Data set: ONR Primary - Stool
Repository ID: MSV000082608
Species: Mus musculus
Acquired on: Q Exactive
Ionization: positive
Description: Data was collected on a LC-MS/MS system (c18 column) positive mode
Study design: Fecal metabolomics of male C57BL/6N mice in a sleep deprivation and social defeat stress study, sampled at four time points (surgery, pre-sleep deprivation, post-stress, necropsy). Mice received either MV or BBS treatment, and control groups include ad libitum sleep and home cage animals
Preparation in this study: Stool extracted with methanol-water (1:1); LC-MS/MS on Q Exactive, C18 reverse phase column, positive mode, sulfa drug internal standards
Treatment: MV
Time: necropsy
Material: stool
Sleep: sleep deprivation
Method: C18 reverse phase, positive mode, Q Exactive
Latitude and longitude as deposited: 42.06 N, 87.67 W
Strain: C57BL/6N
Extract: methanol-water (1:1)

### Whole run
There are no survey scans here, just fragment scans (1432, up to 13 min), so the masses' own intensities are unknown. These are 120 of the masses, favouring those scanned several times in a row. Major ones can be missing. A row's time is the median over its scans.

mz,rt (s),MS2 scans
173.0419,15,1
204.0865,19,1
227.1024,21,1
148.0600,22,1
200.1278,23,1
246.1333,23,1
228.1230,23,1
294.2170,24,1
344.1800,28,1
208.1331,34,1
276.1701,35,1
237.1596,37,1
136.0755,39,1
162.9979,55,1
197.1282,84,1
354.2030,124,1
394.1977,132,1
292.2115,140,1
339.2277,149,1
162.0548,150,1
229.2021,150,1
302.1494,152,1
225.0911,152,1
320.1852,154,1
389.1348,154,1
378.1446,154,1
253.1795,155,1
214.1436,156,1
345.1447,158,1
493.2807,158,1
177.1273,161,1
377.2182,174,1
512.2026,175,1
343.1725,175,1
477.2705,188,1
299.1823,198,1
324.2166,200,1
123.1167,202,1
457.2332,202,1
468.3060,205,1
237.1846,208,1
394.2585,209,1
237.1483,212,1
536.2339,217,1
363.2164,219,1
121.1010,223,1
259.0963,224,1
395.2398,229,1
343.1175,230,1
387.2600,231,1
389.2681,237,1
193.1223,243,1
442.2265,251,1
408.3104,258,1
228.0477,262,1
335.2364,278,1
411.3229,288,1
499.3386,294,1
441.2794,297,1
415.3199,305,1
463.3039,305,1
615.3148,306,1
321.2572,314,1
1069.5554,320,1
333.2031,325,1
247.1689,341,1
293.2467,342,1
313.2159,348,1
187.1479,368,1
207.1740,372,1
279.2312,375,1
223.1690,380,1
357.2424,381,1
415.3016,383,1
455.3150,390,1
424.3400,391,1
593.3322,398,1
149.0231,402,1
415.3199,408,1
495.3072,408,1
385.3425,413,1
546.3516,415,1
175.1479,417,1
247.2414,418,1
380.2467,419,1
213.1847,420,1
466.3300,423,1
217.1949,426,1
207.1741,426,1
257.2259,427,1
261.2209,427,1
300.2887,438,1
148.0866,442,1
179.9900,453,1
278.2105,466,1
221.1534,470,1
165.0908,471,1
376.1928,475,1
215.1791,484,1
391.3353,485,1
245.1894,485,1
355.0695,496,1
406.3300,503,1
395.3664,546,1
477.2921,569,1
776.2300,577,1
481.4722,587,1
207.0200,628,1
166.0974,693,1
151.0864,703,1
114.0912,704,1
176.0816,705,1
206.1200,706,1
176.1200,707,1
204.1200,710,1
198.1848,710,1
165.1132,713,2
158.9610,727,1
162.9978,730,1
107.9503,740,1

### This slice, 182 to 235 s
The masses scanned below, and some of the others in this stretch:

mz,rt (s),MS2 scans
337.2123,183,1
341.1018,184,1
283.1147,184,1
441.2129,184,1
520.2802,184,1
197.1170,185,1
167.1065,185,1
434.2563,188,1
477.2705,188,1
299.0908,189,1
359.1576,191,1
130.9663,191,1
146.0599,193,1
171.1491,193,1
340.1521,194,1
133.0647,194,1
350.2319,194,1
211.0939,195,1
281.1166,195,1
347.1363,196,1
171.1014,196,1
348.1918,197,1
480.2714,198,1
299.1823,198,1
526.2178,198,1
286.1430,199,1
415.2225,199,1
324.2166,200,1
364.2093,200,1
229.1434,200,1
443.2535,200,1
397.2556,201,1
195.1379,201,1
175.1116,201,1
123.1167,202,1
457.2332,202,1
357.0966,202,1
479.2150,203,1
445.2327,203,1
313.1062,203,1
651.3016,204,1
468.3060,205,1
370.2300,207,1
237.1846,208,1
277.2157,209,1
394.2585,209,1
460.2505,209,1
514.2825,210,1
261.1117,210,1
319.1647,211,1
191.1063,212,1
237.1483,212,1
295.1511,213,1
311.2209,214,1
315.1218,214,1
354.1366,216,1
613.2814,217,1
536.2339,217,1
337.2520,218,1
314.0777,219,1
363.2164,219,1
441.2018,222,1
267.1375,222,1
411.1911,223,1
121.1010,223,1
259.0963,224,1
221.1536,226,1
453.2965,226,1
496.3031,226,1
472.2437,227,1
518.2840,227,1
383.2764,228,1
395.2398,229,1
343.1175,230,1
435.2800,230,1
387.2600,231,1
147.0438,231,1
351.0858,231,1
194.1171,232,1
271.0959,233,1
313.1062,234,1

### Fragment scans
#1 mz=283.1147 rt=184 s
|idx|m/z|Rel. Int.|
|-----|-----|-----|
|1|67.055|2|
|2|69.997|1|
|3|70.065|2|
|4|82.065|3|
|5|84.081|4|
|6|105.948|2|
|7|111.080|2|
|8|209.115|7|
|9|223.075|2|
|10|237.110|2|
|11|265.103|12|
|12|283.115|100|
Losses from the precursor: H2O to 265.103, CH2O2 to 237.110, C2H2O3 to 209.115. By mass alone: 111.080 C7H11O+, 84.081 C5H10N+, 82.065 C5H8N+, 70.065 C4H8N+, 67.055 C5H7+.

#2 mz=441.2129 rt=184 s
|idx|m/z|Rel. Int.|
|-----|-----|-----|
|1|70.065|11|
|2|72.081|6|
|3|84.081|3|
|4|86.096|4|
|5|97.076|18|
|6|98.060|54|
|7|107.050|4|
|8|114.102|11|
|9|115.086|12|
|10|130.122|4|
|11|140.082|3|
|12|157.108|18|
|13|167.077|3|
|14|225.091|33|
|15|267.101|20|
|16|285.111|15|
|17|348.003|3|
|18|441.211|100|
Ion C23H29N4O5+, likely [M+H]+ of C23H28N4O5; structure open.
Peaks: 70.065 C4H8N+ | 72.081 C4H10N+ | 84.081 C5H10N+ | 86.096 C5H12N+ | 97.076 C5H9N2+ | 98.060 C5H8NO+ | 107.050 C7H7O+ | 114.102 C5H12N3+ | 115.086 C5H11N2O+ | 130.122 C7H16NO+ | 140.082 C6H10N3O+ | 157.108 C6H13N4O+ | 225.091 C15H13O2+ | 267.101 C17H15O3+ | 285.111 C17H17O4+ | 441.211 precursor
Candidates for C23H28N4O5 [M+H]+, with the chance of each: 13% N=C(N)NCCCCNC(=O)C1c2cc(CCC(=O)O)ccc2OC1c1ccc(O)cc1 (in silico) | 3% N=C(N)NCCCCNC(=O)C1C(c2ccc(O)cc2)C(C(=O)O)C1c1ccc(O)cc1 (in silico) | 84% none of these

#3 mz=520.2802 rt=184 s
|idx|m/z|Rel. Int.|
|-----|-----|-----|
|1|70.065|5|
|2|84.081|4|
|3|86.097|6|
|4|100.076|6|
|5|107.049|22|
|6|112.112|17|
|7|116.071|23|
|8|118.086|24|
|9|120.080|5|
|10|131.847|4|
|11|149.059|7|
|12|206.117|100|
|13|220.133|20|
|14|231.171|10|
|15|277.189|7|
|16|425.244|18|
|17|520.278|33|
Ion formula probably C30H38N3O5+. This scan alone may not settle the call.
Peaks: 70.065 C4H8N+ | 84.081 C5H10N+ | 86.097 C5H12N+ | 100.076 C5H10NO+ | 107.049 C7H7O+ | 112.112 C7H14N+ | 116.071 C5H10NO2+ | 118.086 C5H12NO2+ | 120.080 C8H10N+ | 149.059 C9H9O2+ | 206.117 C12H16NO2+ | 220.133 C13H18NO2+ | 231.171 C11H23N2O3+ | 425.244 C25H33N2O4+ loss of C5H5NO | 520.278 precursor

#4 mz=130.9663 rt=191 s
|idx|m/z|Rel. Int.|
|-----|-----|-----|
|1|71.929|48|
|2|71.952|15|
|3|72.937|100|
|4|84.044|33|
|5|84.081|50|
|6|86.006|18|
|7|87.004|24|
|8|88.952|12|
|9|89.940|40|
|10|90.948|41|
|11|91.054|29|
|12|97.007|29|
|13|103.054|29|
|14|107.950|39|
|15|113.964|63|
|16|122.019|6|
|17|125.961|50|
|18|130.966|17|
Likely inorganic or metal-containing ion.

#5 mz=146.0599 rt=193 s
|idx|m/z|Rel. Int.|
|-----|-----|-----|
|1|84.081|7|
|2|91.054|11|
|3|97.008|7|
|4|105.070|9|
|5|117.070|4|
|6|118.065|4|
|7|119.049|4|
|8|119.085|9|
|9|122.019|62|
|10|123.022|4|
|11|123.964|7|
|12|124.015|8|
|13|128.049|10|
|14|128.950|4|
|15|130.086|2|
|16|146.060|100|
Ion formula C9H8NO+; adduct and structure open.

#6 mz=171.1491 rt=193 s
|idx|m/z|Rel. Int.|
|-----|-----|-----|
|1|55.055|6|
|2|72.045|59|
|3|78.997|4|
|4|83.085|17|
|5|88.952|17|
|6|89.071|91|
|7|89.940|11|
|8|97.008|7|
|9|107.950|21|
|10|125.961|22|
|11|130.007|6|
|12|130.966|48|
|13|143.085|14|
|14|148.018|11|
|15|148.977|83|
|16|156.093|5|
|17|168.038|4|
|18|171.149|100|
Tentatively 3-Cyclohexyl-1,1-dimethylurea, CN(C)C(=O)NC1CCCCC1 (C9H18N2O, [M+H]+).

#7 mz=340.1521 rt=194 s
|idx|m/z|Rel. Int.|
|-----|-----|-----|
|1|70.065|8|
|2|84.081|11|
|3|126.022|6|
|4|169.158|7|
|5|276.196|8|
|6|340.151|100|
Ion formula probably C18H23NNaO4+. This scan alone may not settle the call.

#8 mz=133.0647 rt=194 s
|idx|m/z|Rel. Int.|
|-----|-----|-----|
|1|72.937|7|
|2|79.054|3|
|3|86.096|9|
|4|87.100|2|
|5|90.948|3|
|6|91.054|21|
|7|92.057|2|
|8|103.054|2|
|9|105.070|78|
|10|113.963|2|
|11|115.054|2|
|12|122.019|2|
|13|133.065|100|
Losses from the precursor: CO to 105.070, C2H2O to 91.054. By mass alone: 105.070 C8H9+, 91.054 C7H7+, 86.096 C5H12N+.

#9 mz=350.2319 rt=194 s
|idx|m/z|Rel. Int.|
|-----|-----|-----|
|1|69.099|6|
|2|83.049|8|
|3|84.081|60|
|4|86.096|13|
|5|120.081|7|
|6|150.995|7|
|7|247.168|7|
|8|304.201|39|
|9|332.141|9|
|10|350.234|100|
Ion formula probably C20H32NO4+.
Peaks: 83.049 C5H7O+ | 84.081 C5H10N+ | 86.096 C5H12N+ | 120.081 C8H10N+ | 247.168 C16H23O2+ | 350.234 precursor

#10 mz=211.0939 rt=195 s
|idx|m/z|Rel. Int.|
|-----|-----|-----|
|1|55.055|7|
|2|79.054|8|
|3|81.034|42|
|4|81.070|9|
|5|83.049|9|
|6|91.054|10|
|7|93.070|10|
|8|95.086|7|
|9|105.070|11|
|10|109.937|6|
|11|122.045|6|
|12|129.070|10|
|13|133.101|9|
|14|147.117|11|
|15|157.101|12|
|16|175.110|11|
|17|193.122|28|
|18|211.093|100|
Ion formula probably C9H16NaO4+.
Peaks: 55.055 C4H7+ | 79.054 C6H7+ | 81.034 C5H5O+ | 81.070 C6H9+ | 83.049 C5H7O+ | 91.054 C7H7+ | 93.070 C7H9+ | 95.086 C7H11+ | 105.070 C8H9+ | 211.093 precursor
Candidates for C9H16O4 [M+Na]+, with the chance of each: 25% Azelaic acid, O=C(O)CCCCCCCC(=O)O | 4% Suberic acid monomethyl ester, COC(=O)CCCCCCC(=O)O | 71% none of these

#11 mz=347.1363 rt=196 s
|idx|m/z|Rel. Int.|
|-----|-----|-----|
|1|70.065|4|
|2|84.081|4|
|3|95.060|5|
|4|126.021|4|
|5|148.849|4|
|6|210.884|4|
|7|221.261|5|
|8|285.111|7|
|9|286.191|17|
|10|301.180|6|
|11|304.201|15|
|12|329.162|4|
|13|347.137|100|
By mass alone: 95.060 C5H7N2+, 84.081 C5H10N+, 70.065 C4H8N+.

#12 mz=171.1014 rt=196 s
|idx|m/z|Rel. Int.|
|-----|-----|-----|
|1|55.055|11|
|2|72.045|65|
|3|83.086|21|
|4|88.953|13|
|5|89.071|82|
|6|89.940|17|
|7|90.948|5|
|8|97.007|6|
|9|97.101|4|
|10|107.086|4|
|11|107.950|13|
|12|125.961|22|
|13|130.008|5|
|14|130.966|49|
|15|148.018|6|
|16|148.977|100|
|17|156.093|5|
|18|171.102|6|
Ion formula C9H15O3+; adduct and structure open. Some main peaks are unassigned, so the spectrum may be mixed.

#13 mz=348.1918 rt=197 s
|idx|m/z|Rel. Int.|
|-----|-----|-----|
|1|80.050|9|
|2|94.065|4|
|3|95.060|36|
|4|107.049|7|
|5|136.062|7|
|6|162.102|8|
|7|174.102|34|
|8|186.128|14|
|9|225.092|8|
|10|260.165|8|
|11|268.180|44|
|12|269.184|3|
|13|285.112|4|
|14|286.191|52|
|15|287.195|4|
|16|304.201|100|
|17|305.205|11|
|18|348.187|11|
Ranked ion formulas (unconfirmed): C18H26N3O4+, score 0.70. Top candidate: [M+H]+ of C18H25N3O4. If C18H26N3O4+: fragment formulas: 304.201 C17H26N3O2+, 286.191 C17H24N3O+, 268.180 C17H22N3+, 260.165 C16H22NO2+, 186.128 C13H16N+, 174.102 C10H12N3+, 162.102 C9H12N3+, 107.049 C7H7O+, 95.060 C5H7N2+, 80.050 C5H6N+. Losses from the precursor: CO2 to 304.201.

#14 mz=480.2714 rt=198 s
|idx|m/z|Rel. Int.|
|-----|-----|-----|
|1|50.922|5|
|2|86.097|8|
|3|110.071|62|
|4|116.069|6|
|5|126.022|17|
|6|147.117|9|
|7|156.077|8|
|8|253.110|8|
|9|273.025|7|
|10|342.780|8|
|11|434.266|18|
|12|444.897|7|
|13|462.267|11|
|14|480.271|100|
Ranked ion formulas (unconfirmed): C25H34N7O3+, score 0.11. Losses from the precursor: CH2O2 to 434.266. By mass alone: 147.117 C11H15+, 110.071 C5H8N3+, 86.097 C5H12N+.

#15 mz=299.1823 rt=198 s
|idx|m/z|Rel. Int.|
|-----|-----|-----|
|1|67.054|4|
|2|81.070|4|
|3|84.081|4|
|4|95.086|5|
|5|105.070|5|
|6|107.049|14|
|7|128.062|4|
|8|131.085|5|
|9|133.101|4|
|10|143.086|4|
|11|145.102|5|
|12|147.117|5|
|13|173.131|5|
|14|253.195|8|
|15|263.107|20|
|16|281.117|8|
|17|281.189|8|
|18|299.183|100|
By mass alone: 147.117 C11H15+, 145.102 C11H13+, 133.101 C10H13+, 131.085 C10H11+, 105.070 C8H9+, 95.086 C7H11+, 84.081 C5H10N+, 81.070 C6H9+, 67.054 C5H7+.

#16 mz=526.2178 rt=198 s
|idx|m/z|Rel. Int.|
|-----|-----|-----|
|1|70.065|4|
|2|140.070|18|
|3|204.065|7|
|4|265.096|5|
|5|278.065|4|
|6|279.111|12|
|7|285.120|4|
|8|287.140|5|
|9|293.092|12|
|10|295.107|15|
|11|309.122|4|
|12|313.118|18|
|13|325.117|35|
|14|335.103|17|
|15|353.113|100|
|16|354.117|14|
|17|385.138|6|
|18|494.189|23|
Ion formula probably C27H32N3O8+.
Peaks: 70.065 C4H8N+ | 140.070 C7H10NO2+ | 204.065 C11H10NO3+ | 265.096 C16H13N2O2+ | 278.065 C13H12NO6+ | 279.111 C14H17NO5+• | 293.092 C17H13N2O3+ | 295.107 C17H15N2O3+ | 309.122 C18H17N2O3+ | 313.118 C17H17N2O4+ | 325.117 C18H17N2O4+ | 335.103 C19H15N2O4+ | 353.113 C19H17N2O5+ | 385.138 C20H21N2O6+

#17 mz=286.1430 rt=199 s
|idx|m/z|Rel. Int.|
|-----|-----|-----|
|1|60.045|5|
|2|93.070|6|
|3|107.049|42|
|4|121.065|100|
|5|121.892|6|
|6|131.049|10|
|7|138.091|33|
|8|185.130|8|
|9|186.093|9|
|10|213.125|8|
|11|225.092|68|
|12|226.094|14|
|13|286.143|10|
Tentatively 3-(4-hydroxyphenyl)-N-[2-(4-hydroxyphenyl)ethyl]propanamide, O=C(CCc1ccc(O)cc1)NCCc1ccc(O)cc1 (C17H19NO3, [M+H]+). Class: Phenols.
Peaks: 60.045 C2H6NO+ | 93.070 C7H9+ | 107.049 C7H7O+ | 121.065 C8H9O+ | 131.049 C9H7O+ | 138.091 C8H12NO+ | 225.092 C15H13O2+ loss of C2H7NO | 286.143 precursor
Candidates for C17H19NO3 [M+H]+, with the chance of each: 70% 3-(4-hydroxyphenyl)-N-[2-(4-hydroxyphenyl)ethyl]propanamide, O=C(CCc1ccc(O)cc1)NCCc1ccc(O)cc1 | 30% none of these

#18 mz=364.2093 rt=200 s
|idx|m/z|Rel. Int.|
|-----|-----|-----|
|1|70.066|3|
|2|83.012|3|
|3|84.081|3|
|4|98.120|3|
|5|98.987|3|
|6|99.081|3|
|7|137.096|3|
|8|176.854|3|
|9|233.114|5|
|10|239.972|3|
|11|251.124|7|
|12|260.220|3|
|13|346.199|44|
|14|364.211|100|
Ion C18H31NNaO5+, likely [M+Na]+ of C18H31NO5; structure open.
Peaks: 70.066 C4H8N+ | 83.012 C4H3O2+ | 84.081 C5H10N+ | 99.081 C6H11O+ | 137.096 C9H13O+ | 233.114 C12H18NaO3+ | 251.124 C12H20NaO4+ | 346.199 C18H29NNaO4+ loss of H2O | 364.211 precursor

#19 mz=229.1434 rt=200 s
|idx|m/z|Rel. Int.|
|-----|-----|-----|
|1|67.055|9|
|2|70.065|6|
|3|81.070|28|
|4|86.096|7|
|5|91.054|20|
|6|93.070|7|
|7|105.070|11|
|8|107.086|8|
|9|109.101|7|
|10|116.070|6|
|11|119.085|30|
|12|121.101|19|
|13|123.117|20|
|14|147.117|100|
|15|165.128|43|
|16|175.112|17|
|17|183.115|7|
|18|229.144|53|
Likely the lipid FA 12:2;O2 (C12H20O4, [M+H]+).
Peaks: 67.055 C5H7+ | 81.070 C6H9+ | 91.054 C7H7+ | 93.070 C7H9+ | 105.070 C8H9+ | 107.086 C8H11+ | 109.101 C8H13+ | 119.085 C9H11+ | 121.101 C9H13+ | 123.117 C9H15+ | 147.117 C11H15+ | 165.128 C11H17O+ loss of CH2O2 + H2O | 175.112 C12H15O+ loss of 3 H2O | 229.144 precursor

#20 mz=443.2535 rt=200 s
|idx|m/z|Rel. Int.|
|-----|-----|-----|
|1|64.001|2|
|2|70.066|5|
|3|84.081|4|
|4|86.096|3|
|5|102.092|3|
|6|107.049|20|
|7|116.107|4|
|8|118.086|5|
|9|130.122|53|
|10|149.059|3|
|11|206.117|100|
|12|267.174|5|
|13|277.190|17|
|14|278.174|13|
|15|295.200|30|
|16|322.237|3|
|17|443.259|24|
Ion C25H35N2O5+, likely [M+H]+ of C25H34N2O5; structure open.
Peaks: 70.066 C4H8N+ | 107.049 C7H7O+ | 118.086 C5H12NO2+ | 130.122 C7H16NO+ | 206.117 C12H16NO2+ | 267.174 C19H23O+ | 277.190 C16H25N2O2+ | 278.174 C16H24NO3+ | 295.200 C16H27N2O3+ | 443.259 precursor
Candidates for C25H34N2O5 [M+H]+, with the chance of each: 18% O=C(CCc1ccc(O)cc1)NCCCN(CCCCO)C(=O)CCc1ccc(O)cc1 (in silico) | 82% none of these

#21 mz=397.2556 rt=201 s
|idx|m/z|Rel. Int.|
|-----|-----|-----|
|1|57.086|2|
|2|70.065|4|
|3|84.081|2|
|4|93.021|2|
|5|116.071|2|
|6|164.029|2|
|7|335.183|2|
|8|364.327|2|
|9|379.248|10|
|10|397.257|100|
By mass alone: 116.071 C5H10NO2+, 84.081 C5H10N+, 70.065 C4H8N+.

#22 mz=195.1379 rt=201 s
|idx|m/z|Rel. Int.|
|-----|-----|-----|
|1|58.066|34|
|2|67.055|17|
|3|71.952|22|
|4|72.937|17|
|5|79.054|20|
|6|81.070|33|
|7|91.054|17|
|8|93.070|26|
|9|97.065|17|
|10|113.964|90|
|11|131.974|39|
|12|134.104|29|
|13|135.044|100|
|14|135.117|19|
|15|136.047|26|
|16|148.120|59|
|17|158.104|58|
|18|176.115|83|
Ion formula probably C12H19O2+. Some main peaks are unassigned, so the spectrum may be mixed.

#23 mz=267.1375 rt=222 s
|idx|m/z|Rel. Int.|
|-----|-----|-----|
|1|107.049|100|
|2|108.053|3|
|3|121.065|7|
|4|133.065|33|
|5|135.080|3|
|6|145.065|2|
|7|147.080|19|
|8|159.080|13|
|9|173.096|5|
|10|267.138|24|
Ion formula C18H19O2+; adduct and structure open.
Peaks: 107.049 C7H7O+ | 121.065 C8H9O+ | 133.065 C9H9O+ | 147.080 C10H11O+ | 159.080 C11H11O+ | 173.096 C12H13O+ loss of C6H6O | 267.138 precursor

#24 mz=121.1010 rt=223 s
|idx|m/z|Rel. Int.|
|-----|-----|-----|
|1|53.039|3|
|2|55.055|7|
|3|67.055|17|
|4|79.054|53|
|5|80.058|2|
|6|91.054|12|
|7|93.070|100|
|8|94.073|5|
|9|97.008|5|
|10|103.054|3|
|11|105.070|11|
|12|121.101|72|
Ion formula C9H13+; adduct and structure open.
Peaks: 55.055 C4H7+ loss of C5H6 | 67.055 C5H7+ loss of C4H6 | 79.054 C6H7+ loss of C3H6 | 91.054 C7H7+ loss of C2H6 | 93.070 C7H9+ loss of C2H4 | 105.070 C8H9+ loss of CH4 | 121.101 precursor

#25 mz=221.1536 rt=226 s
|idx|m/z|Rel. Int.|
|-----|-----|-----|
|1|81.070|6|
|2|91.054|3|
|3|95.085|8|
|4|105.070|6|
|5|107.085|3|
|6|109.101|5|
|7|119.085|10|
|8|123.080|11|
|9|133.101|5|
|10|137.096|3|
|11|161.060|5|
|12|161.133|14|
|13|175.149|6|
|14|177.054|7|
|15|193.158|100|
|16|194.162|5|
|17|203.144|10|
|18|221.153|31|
Ion formula C14H21O2+; adduct and structure open.
Peaks: 81.070 C6H9+ | 95.085 C7H11+ | 105.070 C8H9+ | 109.101 C8H13+ | 119.085 C9H11+ | 123.080 C8H11O+ loss of C6H10O | 133.101 C10H13+ loss of C4H8O2 | 161.133 C12H17+ loss of C2H4O2 | 175.149 C13H19+ loss of CH2O2 | 193.158 C13H21O+ loss of CO | 221.153 precursor

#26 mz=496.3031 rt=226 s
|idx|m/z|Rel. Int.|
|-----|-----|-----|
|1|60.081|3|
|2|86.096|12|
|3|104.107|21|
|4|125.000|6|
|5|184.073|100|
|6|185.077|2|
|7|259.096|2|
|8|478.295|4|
Lipid PC 15:0 (C23H46NO8P, [M+H]+); chains and positions are not fixed.
Peaks: 86.096 C5H12N+ | 104.107 C5H14NO+ | 125.000 C2H6O4P+ | 184.073 C5H15NO4P+

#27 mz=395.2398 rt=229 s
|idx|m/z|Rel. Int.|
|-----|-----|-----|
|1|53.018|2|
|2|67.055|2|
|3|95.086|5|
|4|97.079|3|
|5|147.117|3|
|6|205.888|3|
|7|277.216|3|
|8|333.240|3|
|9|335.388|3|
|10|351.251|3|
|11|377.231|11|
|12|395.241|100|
Ion formula C20H36NaO6+; adduct and structure open.
Peaks: 67.055 C5H7+ | 95.086 C7H11+ | 147.117 C11H15+ | 277.216 C18H29O2+ | 333.240 C19H34NaO3+ loss of CH2O3 | 351.251 C19H36NaO4+ loss of CO2 | 377.231 C20H34NaO5+ loss of H2O | 395.241 precursor

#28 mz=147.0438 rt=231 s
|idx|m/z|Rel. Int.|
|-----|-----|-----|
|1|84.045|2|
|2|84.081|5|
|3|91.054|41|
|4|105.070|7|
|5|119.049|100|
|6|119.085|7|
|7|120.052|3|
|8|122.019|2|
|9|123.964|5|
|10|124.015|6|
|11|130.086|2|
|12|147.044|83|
Ion formula C9H7O2+; adduct and structure open.
Peaks: 91.054 C7H7+ loss of C2O2 | 119.049 C8H7O+ loss of CO | 147.044 precursor

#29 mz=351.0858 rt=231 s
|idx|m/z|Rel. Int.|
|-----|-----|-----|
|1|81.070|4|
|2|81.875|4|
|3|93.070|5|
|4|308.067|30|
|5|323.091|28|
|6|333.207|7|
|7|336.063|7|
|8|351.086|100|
Ion formula probably C20H15O6+.
Peaks: 308.067 C18H12O5+• | 323.091 C19H15O5+ loss of CO | 336.063 C19H12O6+• | 351.086 precursor

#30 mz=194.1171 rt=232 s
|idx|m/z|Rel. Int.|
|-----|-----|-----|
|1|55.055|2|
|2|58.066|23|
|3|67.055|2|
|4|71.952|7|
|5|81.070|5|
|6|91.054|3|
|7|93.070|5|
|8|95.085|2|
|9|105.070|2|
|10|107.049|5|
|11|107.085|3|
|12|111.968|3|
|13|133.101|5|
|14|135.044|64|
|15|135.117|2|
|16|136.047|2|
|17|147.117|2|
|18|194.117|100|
Ion formula C11H16NO2+; adduct and structure open.
Peaks: 58.066 C3H8N+ | 81.070 C6H9+ | 91.054 C7H7+ | 93.070 C7H9+ | 107.049 C7H7O+ loss of C4H9NO | 107.085 C8H11+ loss of C3H5NO2 | 133.101 C10H13+ loss of CH3NO2 | 135.044 C8H7O2+ loss of C3H9N | 194.117 precursor

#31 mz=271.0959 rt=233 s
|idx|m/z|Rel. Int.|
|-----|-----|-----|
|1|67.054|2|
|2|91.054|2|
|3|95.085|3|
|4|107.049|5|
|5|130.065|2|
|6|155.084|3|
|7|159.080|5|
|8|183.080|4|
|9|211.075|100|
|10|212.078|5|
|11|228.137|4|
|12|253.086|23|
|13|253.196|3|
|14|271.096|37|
Ion formula C16H15O4+; adduct and structure open.
Peaks: 107.049 C7H7O+ | 159.080 C11H11O+ | 211.075 C14H11O2+ loss of C2H4O2 | 253.086 C16H13O3+ loss of H2O | 271.096 precursor

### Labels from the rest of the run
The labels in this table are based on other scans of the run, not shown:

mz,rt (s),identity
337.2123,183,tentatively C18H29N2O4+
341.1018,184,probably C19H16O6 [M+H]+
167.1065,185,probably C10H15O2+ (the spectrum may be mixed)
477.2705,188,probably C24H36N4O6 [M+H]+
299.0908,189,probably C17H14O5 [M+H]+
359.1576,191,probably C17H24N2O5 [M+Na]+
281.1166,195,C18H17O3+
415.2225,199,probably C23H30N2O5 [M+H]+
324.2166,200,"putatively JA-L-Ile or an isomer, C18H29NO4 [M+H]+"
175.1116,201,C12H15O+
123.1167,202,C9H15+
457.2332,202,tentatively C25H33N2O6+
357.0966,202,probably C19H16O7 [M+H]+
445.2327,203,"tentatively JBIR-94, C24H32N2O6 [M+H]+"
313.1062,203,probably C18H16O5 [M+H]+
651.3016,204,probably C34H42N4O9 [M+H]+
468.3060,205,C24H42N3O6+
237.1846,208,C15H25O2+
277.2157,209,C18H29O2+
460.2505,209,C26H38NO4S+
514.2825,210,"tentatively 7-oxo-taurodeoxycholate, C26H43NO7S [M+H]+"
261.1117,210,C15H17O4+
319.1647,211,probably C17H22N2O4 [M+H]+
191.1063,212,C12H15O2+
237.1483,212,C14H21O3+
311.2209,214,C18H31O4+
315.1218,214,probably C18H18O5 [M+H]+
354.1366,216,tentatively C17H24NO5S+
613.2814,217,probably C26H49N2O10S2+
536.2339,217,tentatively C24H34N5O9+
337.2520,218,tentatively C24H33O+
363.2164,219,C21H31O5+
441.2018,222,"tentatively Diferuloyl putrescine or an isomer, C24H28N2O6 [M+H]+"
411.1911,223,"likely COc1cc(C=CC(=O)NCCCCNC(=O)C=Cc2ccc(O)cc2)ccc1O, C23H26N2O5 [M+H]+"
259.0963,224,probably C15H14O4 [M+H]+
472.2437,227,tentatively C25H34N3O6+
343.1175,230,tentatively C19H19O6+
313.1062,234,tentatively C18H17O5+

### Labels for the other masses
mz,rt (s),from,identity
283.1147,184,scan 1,not assigned
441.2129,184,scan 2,probably C23H28N4O5 [M+H]+
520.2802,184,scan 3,tentatively C30H38N3O5+
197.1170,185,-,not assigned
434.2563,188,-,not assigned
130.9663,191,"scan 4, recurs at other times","probably an inorganic or metal-containing ion (perhaps background, or a peak's tail)"
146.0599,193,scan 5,probably C9H8NO+
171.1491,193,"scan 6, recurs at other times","tentatively 3-Cyclohexyl-1,1-dimethylurea, C9H18N2O [M+H]+ (perhaps background, or a peak's tail)"
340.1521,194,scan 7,tentatively C18H23NNaO4+
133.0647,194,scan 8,not assigned
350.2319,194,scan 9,tentatively C20H32NO4+
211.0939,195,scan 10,tentatively C9H16NaO4+
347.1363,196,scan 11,not assigned
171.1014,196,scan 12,probably C9H15O3+ (the spectrum may be mixed)
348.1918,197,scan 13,not assigned
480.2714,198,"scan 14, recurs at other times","not assigned (perhaps background, or a peak's tail)"
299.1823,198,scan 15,not assigned
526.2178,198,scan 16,tentatively C27H32N3O8+
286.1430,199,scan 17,"tentatively 3-(4-hydroxyphenyl)-N-[2-(4-hydroxyphenyl)ethyl]propanamide, C17H19NO3 [M+H]+"
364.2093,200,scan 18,probably C18H31NO5 [M+Na]+
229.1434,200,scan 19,"likely FA 12:2;O2, C12H20O4 [M+H]+"
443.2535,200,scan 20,probably C25H34N2O5 [M+H]+
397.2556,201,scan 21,not assigned
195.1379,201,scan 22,tentatively C12H19O2+ (the spectrum may be mixed)
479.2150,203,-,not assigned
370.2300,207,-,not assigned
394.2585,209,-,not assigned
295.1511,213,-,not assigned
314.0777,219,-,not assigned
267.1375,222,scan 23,C18H19O2+
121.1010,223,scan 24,C9H13+
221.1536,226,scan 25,C14H21O2+
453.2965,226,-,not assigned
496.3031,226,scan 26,"PC 15:0, C23H46NO8P [M+H]+"
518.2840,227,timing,probably [M+Na]+ of the molecule that gives 496.3031 (PC 15:0)
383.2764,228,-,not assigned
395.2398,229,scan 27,C20H36NaO6+
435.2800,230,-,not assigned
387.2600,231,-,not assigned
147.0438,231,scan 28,C9H7O2+
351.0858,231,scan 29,tentatively C20H15O6+
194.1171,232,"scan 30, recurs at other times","C11H16NO2+ (perhaps background, or a peak's tail)"
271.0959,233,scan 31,C16H15O4+

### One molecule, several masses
- At 226 s, 2 masses probably come from one molecule, PC 15:0 (C23H46NO8P): 496.3031 [M+H]+ and 518.2840 [M+Na]+.